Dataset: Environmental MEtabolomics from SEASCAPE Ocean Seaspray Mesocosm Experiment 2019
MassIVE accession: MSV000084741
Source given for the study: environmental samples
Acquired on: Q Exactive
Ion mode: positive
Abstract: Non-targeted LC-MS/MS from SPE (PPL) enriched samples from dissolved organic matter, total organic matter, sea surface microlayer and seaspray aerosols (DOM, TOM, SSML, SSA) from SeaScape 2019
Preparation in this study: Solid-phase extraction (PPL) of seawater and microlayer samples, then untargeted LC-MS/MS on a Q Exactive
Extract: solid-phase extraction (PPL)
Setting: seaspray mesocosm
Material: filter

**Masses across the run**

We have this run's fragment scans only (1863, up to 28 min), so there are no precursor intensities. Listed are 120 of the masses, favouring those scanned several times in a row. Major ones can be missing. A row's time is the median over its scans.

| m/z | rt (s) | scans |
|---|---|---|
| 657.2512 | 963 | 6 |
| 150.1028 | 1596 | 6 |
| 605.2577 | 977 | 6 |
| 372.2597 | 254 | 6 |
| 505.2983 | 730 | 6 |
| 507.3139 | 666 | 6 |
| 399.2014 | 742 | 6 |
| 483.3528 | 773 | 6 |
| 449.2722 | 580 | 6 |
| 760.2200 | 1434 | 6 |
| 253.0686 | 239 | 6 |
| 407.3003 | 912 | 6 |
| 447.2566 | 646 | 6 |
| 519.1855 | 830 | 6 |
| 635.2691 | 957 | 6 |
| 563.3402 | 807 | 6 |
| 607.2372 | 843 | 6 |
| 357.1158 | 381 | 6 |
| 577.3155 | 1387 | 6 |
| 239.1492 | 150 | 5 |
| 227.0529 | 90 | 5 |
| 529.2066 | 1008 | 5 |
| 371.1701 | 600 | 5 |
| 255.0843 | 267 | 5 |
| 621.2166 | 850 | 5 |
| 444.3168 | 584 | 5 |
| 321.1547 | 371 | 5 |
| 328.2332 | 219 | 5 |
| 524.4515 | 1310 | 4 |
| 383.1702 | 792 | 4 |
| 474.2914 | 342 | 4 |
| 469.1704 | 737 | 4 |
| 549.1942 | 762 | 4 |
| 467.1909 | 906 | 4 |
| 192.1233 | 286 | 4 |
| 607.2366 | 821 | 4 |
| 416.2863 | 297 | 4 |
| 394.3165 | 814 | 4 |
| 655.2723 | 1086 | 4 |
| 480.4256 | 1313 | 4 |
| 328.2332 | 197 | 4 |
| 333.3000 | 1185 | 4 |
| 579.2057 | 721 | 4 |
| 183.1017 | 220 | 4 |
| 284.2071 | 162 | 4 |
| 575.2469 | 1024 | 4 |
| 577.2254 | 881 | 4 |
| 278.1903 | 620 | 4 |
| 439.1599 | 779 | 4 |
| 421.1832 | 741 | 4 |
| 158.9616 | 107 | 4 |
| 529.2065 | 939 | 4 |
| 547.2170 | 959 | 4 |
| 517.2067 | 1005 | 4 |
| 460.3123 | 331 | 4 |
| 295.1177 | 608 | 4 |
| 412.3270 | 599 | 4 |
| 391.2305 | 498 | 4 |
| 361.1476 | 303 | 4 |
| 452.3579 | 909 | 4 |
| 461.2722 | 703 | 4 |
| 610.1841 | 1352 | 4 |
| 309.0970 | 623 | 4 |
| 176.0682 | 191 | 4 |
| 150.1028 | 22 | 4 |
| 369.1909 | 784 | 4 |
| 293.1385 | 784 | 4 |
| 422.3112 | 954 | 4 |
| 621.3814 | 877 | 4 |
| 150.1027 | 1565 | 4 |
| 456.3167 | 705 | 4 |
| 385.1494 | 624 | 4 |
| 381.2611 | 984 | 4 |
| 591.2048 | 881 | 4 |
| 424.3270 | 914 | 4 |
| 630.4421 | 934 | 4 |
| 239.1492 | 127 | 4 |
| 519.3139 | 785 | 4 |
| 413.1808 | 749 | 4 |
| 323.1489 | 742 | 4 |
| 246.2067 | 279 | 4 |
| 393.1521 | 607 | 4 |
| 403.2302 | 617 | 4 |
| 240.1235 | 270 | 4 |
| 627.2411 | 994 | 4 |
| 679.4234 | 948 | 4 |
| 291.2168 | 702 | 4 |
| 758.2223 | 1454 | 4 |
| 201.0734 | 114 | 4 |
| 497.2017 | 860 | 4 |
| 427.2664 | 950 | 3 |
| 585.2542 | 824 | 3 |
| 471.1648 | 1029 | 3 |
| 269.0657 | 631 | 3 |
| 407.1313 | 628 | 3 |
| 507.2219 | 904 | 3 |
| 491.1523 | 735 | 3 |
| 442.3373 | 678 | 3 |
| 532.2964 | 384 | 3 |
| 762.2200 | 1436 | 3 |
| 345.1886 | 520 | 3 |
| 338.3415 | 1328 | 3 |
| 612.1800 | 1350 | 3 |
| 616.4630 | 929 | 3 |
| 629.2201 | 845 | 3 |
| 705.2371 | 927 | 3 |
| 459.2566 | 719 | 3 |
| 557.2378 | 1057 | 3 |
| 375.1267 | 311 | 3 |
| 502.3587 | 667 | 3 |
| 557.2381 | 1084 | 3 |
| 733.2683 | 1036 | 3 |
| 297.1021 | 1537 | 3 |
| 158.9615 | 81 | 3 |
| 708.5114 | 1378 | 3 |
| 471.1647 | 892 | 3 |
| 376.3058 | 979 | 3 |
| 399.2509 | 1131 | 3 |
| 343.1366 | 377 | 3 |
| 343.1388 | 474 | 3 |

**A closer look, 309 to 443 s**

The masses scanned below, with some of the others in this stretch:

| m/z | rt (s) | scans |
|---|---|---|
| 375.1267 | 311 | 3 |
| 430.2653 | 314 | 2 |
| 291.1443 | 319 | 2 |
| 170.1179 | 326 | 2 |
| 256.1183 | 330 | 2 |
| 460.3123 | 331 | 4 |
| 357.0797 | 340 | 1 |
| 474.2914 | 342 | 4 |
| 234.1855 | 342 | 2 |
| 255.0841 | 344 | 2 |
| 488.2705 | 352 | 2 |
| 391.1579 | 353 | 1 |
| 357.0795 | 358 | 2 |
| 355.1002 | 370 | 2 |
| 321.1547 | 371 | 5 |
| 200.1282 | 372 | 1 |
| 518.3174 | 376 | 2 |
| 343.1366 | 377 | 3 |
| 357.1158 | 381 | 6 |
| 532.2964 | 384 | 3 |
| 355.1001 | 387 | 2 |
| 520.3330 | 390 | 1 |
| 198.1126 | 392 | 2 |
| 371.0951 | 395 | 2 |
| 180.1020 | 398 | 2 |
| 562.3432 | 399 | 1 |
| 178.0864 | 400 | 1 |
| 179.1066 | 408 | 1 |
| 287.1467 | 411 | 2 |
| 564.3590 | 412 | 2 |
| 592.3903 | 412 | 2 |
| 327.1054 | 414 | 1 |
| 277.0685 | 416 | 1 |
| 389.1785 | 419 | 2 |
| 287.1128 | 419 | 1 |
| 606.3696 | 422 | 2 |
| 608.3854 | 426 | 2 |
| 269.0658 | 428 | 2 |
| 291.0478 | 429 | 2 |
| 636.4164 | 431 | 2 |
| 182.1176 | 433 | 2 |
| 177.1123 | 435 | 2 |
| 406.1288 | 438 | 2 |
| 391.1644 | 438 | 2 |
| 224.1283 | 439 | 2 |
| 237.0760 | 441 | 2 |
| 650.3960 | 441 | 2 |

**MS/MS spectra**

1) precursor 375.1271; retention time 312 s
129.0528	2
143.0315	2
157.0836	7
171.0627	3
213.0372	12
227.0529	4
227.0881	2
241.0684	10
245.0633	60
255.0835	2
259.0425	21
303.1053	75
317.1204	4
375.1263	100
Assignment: Likely formula C14H24O10 ([M+Na]+, ion C14H24NaO10+). Estimated probability 0.96. Likely class: Carboxylic acids and derivatives.
Assigned peaks: 157.0836 C6H14NaO3+; 213.0372 C7H10NaO6+; 227.0529 C8H12NaO6+; 241.0684 C9H14NaO6+; 245.0633 C8H14NaO7+; 259.0425 C8H12NaO8+; 303.1053 C11H20NaO8+ (loss of C3H4O2); 317.1204 C12H22NaO8+ (loss of C2H2O2); 375.1263 precursor

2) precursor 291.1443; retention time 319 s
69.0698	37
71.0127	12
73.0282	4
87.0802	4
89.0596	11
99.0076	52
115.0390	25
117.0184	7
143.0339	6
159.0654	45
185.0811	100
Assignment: Likely formula C13H22O7 ([M+H]+, ion C13H23O7+). Estimated probability 0.94.
Assigned peaks: 69.0698 C5H9+; 71.0127 C3H3O2+; 87.0802 C5H11O+; 89.0596 C4H9O2+; 99.0076 C4H3O3+; 115.0390 C5H7O3+; 117.0184 C4H5O4+; 143.0339 C6H7O4+; 159.0654 C7H11O4+; 185.0811 C9H13O4+
Ranked candidates for C13H22O7 [M+H]+: 0.23 15-ethyl-1,4,7,10,13-pentaoxacyclohexadecane-14,16-dione, CCC1C(=O)OCCOCCOCCOCCOC1=O; 0.77 something else

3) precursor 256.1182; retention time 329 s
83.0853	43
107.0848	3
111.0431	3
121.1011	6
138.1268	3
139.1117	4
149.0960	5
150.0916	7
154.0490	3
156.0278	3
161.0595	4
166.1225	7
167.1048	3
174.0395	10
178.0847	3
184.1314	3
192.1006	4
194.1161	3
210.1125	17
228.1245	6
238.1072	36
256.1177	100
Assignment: Likely formula C12H17NO5 ([M+H]+, ion C12H18NO5+). Estimated probability 0.92.
Assigned peaks: 83.0853 C6H11+; 107.0848 C8H11+; 111.0431 C6H7O2+; 121.1011 C9H13+; 138.1268 C9H16N+; 139.1117 C9H15O+; 149.0960 C10H13O+; 150.0916 C9H12NO+; 154.0490 C7H8NO3+; 161.0595 C10H9O2+; 166.1225 C10H16NO+ (loss of C2H2O4); 174.0395 C6H8NO5+ (loss of C6H10); 210.1125 C11H16NO3+ (loss of CH2O2); 238.1072 C12H16NO4+ (loss of H2O); 256.1177 precursor
Ranked candidates for C12H17NO5 [M+H]+: 0.10 Rubrobramide, CC(C)CC12NC(=O)C3(O)C(=O)CC(C)(OC13)O2; 0.90 something else

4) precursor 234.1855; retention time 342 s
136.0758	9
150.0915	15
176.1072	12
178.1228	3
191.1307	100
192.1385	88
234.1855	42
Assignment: Likely formula C15H23NO ([M+H]+, ion C15H24NO+). Estimated probability 0.98.
Assigned peaks: 136.0758 C8H10NO+ (loss of C7H14); 150.0915 C9H12NO+ (loss of C6H12); 176.1072 C11H14NO+ (loss of C4H10); 191.1307 C12H17NO+•; 192.1385 C12H18NO+ (loss of C3H6); 234.1855 precursor

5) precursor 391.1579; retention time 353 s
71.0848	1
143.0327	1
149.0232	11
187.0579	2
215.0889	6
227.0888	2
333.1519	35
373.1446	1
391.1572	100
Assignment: Likely formula C15H28O10 ([M+Na]+, ion C15H28NaO10+). This scan alone may not settle the call. Estimated probability 0.75.
Assigned peaks: 149.0232 C8H5O3+; 187.0579 C6H12NaO5+; 215.0889 C8H16NaO5+; 227.0888 C9H16NaO5+; 333.1519 C13H26NaO8+ (loss of C2H2O2); 391.1572 precursor
Ranked candidates for C15H28O10 [M+Na]+: 0.31 COC(=O)COCCOCCOCCOCCOCCOCC(=O)O; 0.69 something else

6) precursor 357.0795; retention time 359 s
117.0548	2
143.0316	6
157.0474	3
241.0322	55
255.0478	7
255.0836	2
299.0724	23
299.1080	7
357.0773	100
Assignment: Likely formula C13H18O10 ([M+Na]+, ion C13H18NaO10+). Estimated probability 0.80.
Assigned peaks: 117.0548 C5H9O3+; 143.0316 C4H8NaO4+; 157.0474 C5H10NaO4+; 241.0322 C8H10NaO7+; 255.0478 C9H12NaO7+; 357.0773 precursor

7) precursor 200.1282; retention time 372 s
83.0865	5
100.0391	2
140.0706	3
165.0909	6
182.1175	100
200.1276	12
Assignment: Ion formula C10H18NO3+; adduct and structure open. Estimated probability 1.00.
Assigned peaks: 165.0909 C10H13O2+ (loss of H2O + NH3); 182.1175 C10H16NO2+ (loss of H2O); 200.1276 precursor

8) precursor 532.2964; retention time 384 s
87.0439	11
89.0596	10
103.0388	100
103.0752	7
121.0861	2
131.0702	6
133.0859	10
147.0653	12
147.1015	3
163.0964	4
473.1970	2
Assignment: Likely formula C22H42O13 ([M+NH4]+, ion C22H46NO13+). Estimated probability 0.98. Likely class: Carboxylic acids and derivatives.
Assigned peaks: 87.0439 C4H7O2+; 89.0596 C4H9O2+; 103.0388 C4H7O3+; 103.0752 C5H11O2+; 131.0702 C6H11O3+; 133.0859 C6H13O3+; 147.0653 C6H11O4+
Ranked candidates for C22H42O13 [M+NH4]+: 0.21 COC(=O)CCOCCOCCOCCOCCOCCOCCOCCOCCOCC(=O)O; 0.18 O=CCOCCOCCOCCOCCOCCOCCOCCOCCOCCOCC(=O)O; 0.06 COC(=O)COCCOCCOCCOCCOCCOCCOCCOCCOCC(=O)OC; 0.06 CC(=O)OCCOCCOCCOCCOCCOCCOCCOCCOCCOCC(=O)O; 0.49 something else

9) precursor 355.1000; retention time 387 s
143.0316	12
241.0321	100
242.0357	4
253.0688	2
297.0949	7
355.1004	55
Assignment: Likely formula C14H20O9 ([M+Na]+, ion C14H20NaO9+). Estimated probability 0.99.
Assigned peaks: 143.0316 C4H8NaO4+; 241.0321 C8H10NaO7+; 297.0949 C12H18NaO7+ (loss of C2H2O2); 355.1004 precursor

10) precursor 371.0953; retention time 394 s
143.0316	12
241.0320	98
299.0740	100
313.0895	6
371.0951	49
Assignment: Likely formula C14H20O10 ([M+Na]+, ion C14H20NaO10+). Estimated probability 0.98. Likely class: Carboxylic acids and derivatives.
Assigned peaks: 143.0316 C4H8NaO4+; 241.0320 C8H10NaO7+; 299.0740 C11H16NaO8+ (loss of C3H4O2); 313.0895 C12H18NaO8+ (loss of C2H2O2); 371.0951 precursor

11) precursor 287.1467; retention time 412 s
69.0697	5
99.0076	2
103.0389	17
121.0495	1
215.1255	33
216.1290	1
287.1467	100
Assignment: Likely formula C12H24O6 ([M+Na]+, ion C12H24NaO6+). Estimated probability 0.96. Likely class: Carboxylic acids and derivatives.
Assigned peaks: 69.0697 C5H9+; 99.0076 C4H3O3+; 103.0389 C4H7O3+; 121.0495 C4H9O4+; 215.1255 C9H20NaO4+ (loss of C3H4O2); 287.1467 precursor
Ranked candidates for C12H24O6 [M+Na]+: 0.24 3-[2-[2-(2-propoxyethoxy)ethoxy]ethoxy]propanoic acid, CCCOCCOCCOCCOCCC(=O)O; 0.76 something else

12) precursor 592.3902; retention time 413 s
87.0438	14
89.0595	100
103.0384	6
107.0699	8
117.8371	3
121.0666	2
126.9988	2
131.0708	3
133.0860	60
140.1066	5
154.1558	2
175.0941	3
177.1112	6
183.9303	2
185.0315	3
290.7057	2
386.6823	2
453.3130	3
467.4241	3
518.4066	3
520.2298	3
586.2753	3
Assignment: Likely formula C26H54O13 ([M+NH4]+, ion C26H58NO13+). Estimated probability 0.73. Likely class: Organooxygen compounds.
Assigned peaks: 87.0438 C4H7O2+; 89.0595 C4H9O2+; 103.0384 C4H7O3+; 107.0699 C4H11O3+; 133.0860 C6H13O3+; 177.1112 C8H17O4+

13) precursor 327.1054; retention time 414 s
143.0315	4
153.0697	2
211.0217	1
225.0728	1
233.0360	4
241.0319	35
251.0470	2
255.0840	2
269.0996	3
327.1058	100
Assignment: Candidate ion formulas, none certain: C13H20NaO8+ 0.67; C19H19O3S+ 0.18. If right, neutral C13H20O8, [M+Na]+. Under C13H20NaO8+: peaks explained: 269.0996 C11H18NaO6+, 255.0840 C10H16NaO6+, 241.0319 C8H10NaO7+, 153.0697 C12H9+, 143.0315 C4H8NaO4+.

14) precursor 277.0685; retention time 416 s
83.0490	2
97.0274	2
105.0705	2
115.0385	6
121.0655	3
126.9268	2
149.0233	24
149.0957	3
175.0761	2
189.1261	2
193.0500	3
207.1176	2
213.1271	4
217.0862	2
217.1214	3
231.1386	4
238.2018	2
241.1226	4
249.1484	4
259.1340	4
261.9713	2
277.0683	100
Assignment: Likely formula C12H14O6 ([M+Na]+, ion C12H14NaO6+). Another ion of the same compound would help confirm this. Estimated probability 0.85.
Assigned peaks: 83.0490 C5H7O+; 105.0705 C8H9+; 115.0385 C5H7O3+; 121.0655 C8H9O+; 149.0233 C8H5O3+; 149.0957 C10H13O+; 175.0761 C11H11O2+; 193.0500 C10H9O4+ (loss of C2H5NaO2); 277.0683 precursor

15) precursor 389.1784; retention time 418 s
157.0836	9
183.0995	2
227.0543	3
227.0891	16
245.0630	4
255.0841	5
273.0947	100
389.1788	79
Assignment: Likely formula C16H30O9 ([M+Na]+, ion C16H30NaO9+). Estimated probability 0.99. Likely class: Hydroxy acids and derivatives.
Assigned peaks: 157.0836 C6H14NaO3+; 227.0891 C9H16NaO5+; 255.0841 C10H16NaO6+; 273.0947 C10H18NaO7+; 389.1788 precursor
Ranked candidates for C16H30O9 [M+Na]+: 0.14 CCOCCOCCOC(=O)CC(O)C(=O)OCCOCCOCC (in silico); 0.04 CCOCCOCCOC(=O)COCC(=O)OCCOCCOCC; 0.82 something else

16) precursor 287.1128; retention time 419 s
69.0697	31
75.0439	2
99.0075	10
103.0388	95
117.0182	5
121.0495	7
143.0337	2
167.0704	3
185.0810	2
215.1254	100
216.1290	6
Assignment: By mass alone: 121.0495 C4H9O4+, 117.0182 C4H5O4+, 103.0388 C4H7O3+, 99.0075 C4H3O3+, 69.0697 C5H9+.

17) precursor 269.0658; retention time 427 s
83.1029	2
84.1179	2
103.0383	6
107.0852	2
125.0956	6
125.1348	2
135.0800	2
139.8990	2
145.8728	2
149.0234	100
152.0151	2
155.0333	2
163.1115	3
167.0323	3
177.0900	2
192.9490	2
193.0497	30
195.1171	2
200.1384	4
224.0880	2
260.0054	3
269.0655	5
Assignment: Likely formula C12H12O7 ([M+H]+, ion C12H13O7+). Estimated probability 0.94. Likely class: Benzene and substituted derivatives.
Assigned peaks: 103.0383 C4H7O3+; 149.0234 C8H5O3+; 193.0497 C10H9O4+ (loss of C2H4O3); 269.0655 precursor

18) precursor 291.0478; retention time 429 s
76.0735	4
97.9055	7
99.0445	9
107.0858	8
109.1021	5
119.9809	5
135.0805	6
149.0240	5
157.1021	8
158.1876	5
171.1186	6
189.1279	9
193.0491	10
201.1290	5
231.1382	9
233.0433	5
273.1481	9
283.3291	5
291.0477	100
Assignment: Elutes with scan 17, and together they fit one molecule, C12H12O7, as [M+H]+ there and [M+Na]+ here. That would make the ion C12H12NaO7+.

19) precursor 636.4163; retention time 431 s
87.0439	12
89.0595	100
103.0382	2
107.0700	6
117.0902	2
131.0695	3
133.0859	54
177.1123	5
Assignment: Likely formula C28H58O14 ([M+NH4]+, ion C28H62NO14+). Estimated probability 0.93. Likely class: Organooxygen compounds.
Assigned peaks: 87.0439 C4H7O2+; 89.0595 C4H9O2+; 107.0700 C4H11O3+; 133.0859 C6H13O3+; 177.1123 C8H17O4+
Ranked candidates for C28H58O14 [M+NH4]+: 0.19 CCOCCOCCOCCOCCOCCOCCOCCOCCOCCOCCOCCOCCOCCO; 0.13 OCCOCCOCCOCCOCCOCCOCCCCOCCOCCOCCOCCOCCOCCO (in silico); 0.68 something else

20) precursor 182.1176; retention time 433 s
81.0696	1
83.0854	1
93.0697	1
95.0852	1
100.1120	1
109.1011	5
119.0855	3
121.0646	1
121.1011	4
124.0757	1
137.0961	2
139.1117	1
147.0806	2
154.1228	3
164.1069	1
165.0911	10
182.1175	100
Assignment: Ion formula C10H16NO2+; adduct and structure open. Estimated probability 1.00.
Assigned peaks: 81.0696 C6H9+; 83.0854 C6H11+ (loss of C4H5NO2); 93.0697 C7H9+ (loss of C3H7NO2); 95.0852 C7H11+ (loss of C3H5NO2); 100.1120 C6H14N+ (loss of C4H2O2); 109.1011 C8H13+ (loss of C2H3NO2); 119.0855 C9H11+ (loss of CH5NO2); 121.0646 C8H9O+ (loss of C2H7NO); 121.1011 C9H13+ (loss of CH3NO2); 124.0757 C7H10NO+ (loss of C3H6O); 137.0961 C9H13O+ (loss of CH3NO); 139.1117 C9H15O+ (loss of HNCO); 147.0806 C10H11O+ (loss of H2O + NH3); 154.1228 C9H16NO+ (loss of CO); 164.1069 C10H14NO+ (loss of H2O); 165.0911 C10H13O2+ (loss of NH3); 182.1175 precursor

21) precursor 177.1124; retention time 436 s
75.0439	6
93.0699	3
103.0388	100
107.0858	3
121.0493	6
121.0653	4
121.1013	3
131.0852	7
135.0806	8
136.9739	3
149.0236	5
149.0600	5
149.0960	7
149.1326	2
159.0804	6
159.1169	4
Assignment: Likely formula C8H16O4 ([M+H]+, ion C8H17O4+). Estimated probability 0.98.
Assigned peaks: 75.0439 C3H7O2+; 103.0388 C4H7O3+ (loss of C4H10O); 121.0493 C4H9O4+ (loss of C4H8)
Ranked candidates for C8H16O4 [M+H]+: 0.19 (2-butoxyethoxy)acetic acid, CCCCOCCOCC(=O)O; 0.03 2-butoxyethyl 2-hydroxyacetate, CCCCOCCOC(=O)CO; 0.78 something else

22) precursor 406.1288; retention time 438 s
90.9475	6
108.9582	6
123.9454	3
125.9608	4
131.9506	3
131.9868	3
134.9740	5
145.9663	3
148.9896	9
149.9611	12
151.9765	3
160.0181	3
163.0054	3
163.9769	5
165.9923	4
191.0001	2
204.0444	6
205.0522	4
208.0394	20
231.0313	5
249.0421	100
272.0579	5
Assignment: Reads as iron adduct ion (FeC16H30O8+). Estimated probability 0.85.

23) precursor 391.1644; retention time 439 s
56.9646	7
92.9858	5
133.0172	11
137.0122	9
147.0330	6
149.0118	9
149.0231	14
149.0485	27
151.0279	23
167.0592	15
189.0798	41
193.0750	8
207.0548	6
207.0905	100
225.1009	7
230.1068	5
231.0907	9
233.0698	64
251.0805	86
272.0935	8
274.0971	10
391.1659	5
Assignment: Reads as calcium adduct ion (CaC16H31O8+). Estimated probability 0.86.

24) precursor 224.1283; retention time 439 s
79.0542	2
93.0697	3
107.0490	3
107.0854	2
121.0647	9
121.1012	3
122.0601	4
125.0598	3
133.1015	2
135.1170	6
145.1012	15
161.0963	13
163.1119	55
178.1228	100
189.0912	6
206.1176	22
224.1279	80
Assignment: Ion formula C12H18NO3+; adduct and structure open. Estimated probability 1.00.
Assigned peaks: 121.0647 C8H9O+; 135.1170 C10H15+ (loss of C2H3NO3); 145.1012 C11H13+ (loss of CH5NO3); 161.0963 C11H13O+ (loss of CH5NO2); 163.1119 C11H15O+ (loss of CH3NO2); 178.1228 C11H16NO+ (loss of CH2O2); 189.0912 C12H13O2+ (loss of H2O + NH3); 206.1176 C12H16NO2+ (loss of H2O); 224.1279 precursor

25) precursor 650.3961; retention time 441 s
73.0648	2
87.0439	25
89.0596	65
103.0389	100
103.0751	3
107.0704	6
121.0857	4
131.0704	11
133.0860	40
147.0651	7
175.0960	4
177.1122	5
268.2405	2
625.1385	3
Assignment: Likely formula C28H56O15 ([M+NH4]+, ion C28H60NO15+). Estimated probability 0.98. Likely class: Carboxylic acids and derivatives.
Assigned peaks: 87.0439 C4H7O2+; 89.0596 C4H9O2+; 103.0389 C4H7O3+; 107.0704 C4H11O3+; 131.0704 C6H11O3+; 133.0860 C6H13O3+; 147.0651 C6H11O4+; 177.1122 C8H17O4+
Ranked candidates for C28H56O15 [M+NH4]+: 0.06 CCOC(=O)COCCOCCOCCOCCOCCOCCOCCOCCOCCOCCOCCOCCO (in silico); 0.04 COC(=O)CCOCCOCCOCCOCCOCCOCCOCCOCCOCCOCCOCCOCCO; 0.90 something else

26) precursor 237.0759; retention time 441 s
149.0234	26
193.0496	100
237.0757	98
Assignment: Ion formula C12H13O5+; adduct and structure open. Estimated probability 0.99.
Assigned peaks: 149.0234 C8H5O3+ (loss of C4H8O2); 193.0496 C10H9O4+ (loss of C2H4O); 237.0757 precursor
Ranked candidates: 0.12 Bis(2-Hydroxyethyl) terephthalate, O=C(OCCO)c1ccc(C(=O)OCCO)cc1 as [M+H-H2O]+; 0.09 O=C1OCCOCCOC(=O)c2cccc1c2 as [M+H]+; 0.07 O=C1OCCOCCOC(=O)c2ccccc21 as [M+H]+; 0.07 O=C1OCCOCCOC(=O)c2ccc1cc2 as [M+H]+; 0.65 something else

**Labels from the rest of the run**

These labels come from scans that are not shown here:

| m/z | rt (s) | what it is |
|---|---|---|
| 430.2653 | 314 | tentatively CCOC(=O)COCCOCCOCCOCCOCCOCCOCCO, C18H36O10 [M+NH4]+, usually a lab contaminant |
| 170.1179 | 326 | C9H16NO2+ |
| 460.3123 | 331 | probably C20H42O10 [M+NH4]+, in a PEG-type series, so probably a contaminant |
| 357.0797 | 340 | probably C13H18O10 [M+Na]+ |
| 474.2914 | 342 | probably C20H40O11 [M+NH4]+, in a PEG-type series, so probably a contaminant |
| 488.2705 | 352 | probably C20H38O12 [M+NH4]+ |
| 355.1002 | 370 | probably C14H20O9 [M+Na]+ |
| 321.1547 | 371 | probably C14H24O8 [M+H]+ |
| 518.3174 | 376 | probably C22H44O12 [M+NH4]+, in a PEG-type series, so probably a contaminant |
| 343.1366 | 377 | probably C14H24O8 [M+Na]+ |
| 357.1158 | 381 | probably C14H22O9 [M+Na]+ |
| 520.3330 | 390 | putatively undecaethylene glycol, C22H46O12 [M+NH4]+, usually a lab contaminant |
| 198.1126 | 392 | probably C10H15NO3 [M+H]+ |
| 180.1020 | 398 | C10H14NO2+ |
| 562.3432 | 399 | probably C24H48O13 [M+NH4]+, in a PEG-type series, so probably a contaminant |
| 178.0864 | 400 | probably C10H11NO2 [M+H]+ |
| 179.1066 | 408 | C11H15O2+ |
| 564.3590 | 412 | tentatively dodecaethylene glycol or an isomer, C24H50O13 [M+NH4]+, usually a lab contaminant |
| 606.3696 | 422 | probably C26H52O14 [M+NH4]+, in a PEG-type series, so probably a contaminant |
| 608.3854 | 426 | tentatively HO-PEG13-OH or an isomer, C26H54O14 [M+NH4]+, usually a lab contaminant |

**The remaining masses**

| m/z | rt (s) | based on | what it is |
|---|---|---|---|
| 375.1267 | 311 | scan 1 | probably C14H24O10 [M+Na]+ |
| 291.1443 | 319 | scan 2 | probably C13H22O7 [M+H]+ |
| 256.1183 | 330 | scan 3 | probably C12H17NO5 [M+H]+ |
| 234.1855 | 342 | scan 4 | probably C15H23NO [M+H]+ |
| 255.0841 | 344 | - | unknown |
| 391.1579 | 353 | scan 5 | probably C15H28O10 [M+Na]+ |
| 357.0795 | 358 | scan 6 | probably C13H18O10 [M+Na]+ |
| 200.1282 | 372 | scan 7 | C10H18NO3+ |
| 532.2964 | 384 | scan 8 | probably C22H42O13 [M+NH4]+ |
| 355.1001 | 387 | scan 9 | probably C14H20O9 [M+Na]+ |
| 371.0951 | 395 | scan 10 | probably C14H20O10 [M+Na]+ |
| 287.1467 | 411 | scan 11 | probably C12H24O6 [M+Na]+ |
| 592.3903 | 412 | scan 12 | probably C26H54O13 [M+NH4]+ |
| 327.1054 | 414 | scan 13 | unknown |
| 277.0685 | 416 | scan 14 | probably C12H14O6 [M+Na]+ |
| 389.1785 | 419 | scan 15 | probably C16H30O9 [M+Na]+ |
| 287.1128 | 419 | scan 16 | unknown |
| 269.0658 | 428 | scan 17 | probably C12H12O7 [M+H]+ |
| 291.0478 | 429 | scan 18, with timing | probably [M+Na]+ of the molecule that gives 269.0658 (C12H12O7) |
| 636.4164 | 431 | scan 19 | probably C28H58O14 [M+NH4]+ |
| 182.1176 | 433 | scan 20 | C10H16NO2+ |
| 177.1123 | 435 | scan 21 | probably C8H16O4 [M+H]+ |
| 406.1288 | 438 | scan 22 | probably an iron adduct ion |
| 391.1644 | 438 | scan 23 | probably a calcium adduct ion |
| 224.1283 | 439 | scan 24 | C12H18NO3+ |
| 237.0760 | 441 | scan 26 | C12H13O5+ |
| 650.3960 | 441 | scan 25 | probably C28H56O15 [M+NH4]+, in a PEG-type series, so probably a contaminant |

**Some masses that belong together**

- At 428 s, 2 masses probably come from one molecule, C12H12O7: 269.0658 [M+H]+ and 291.0478 [M+Na]+.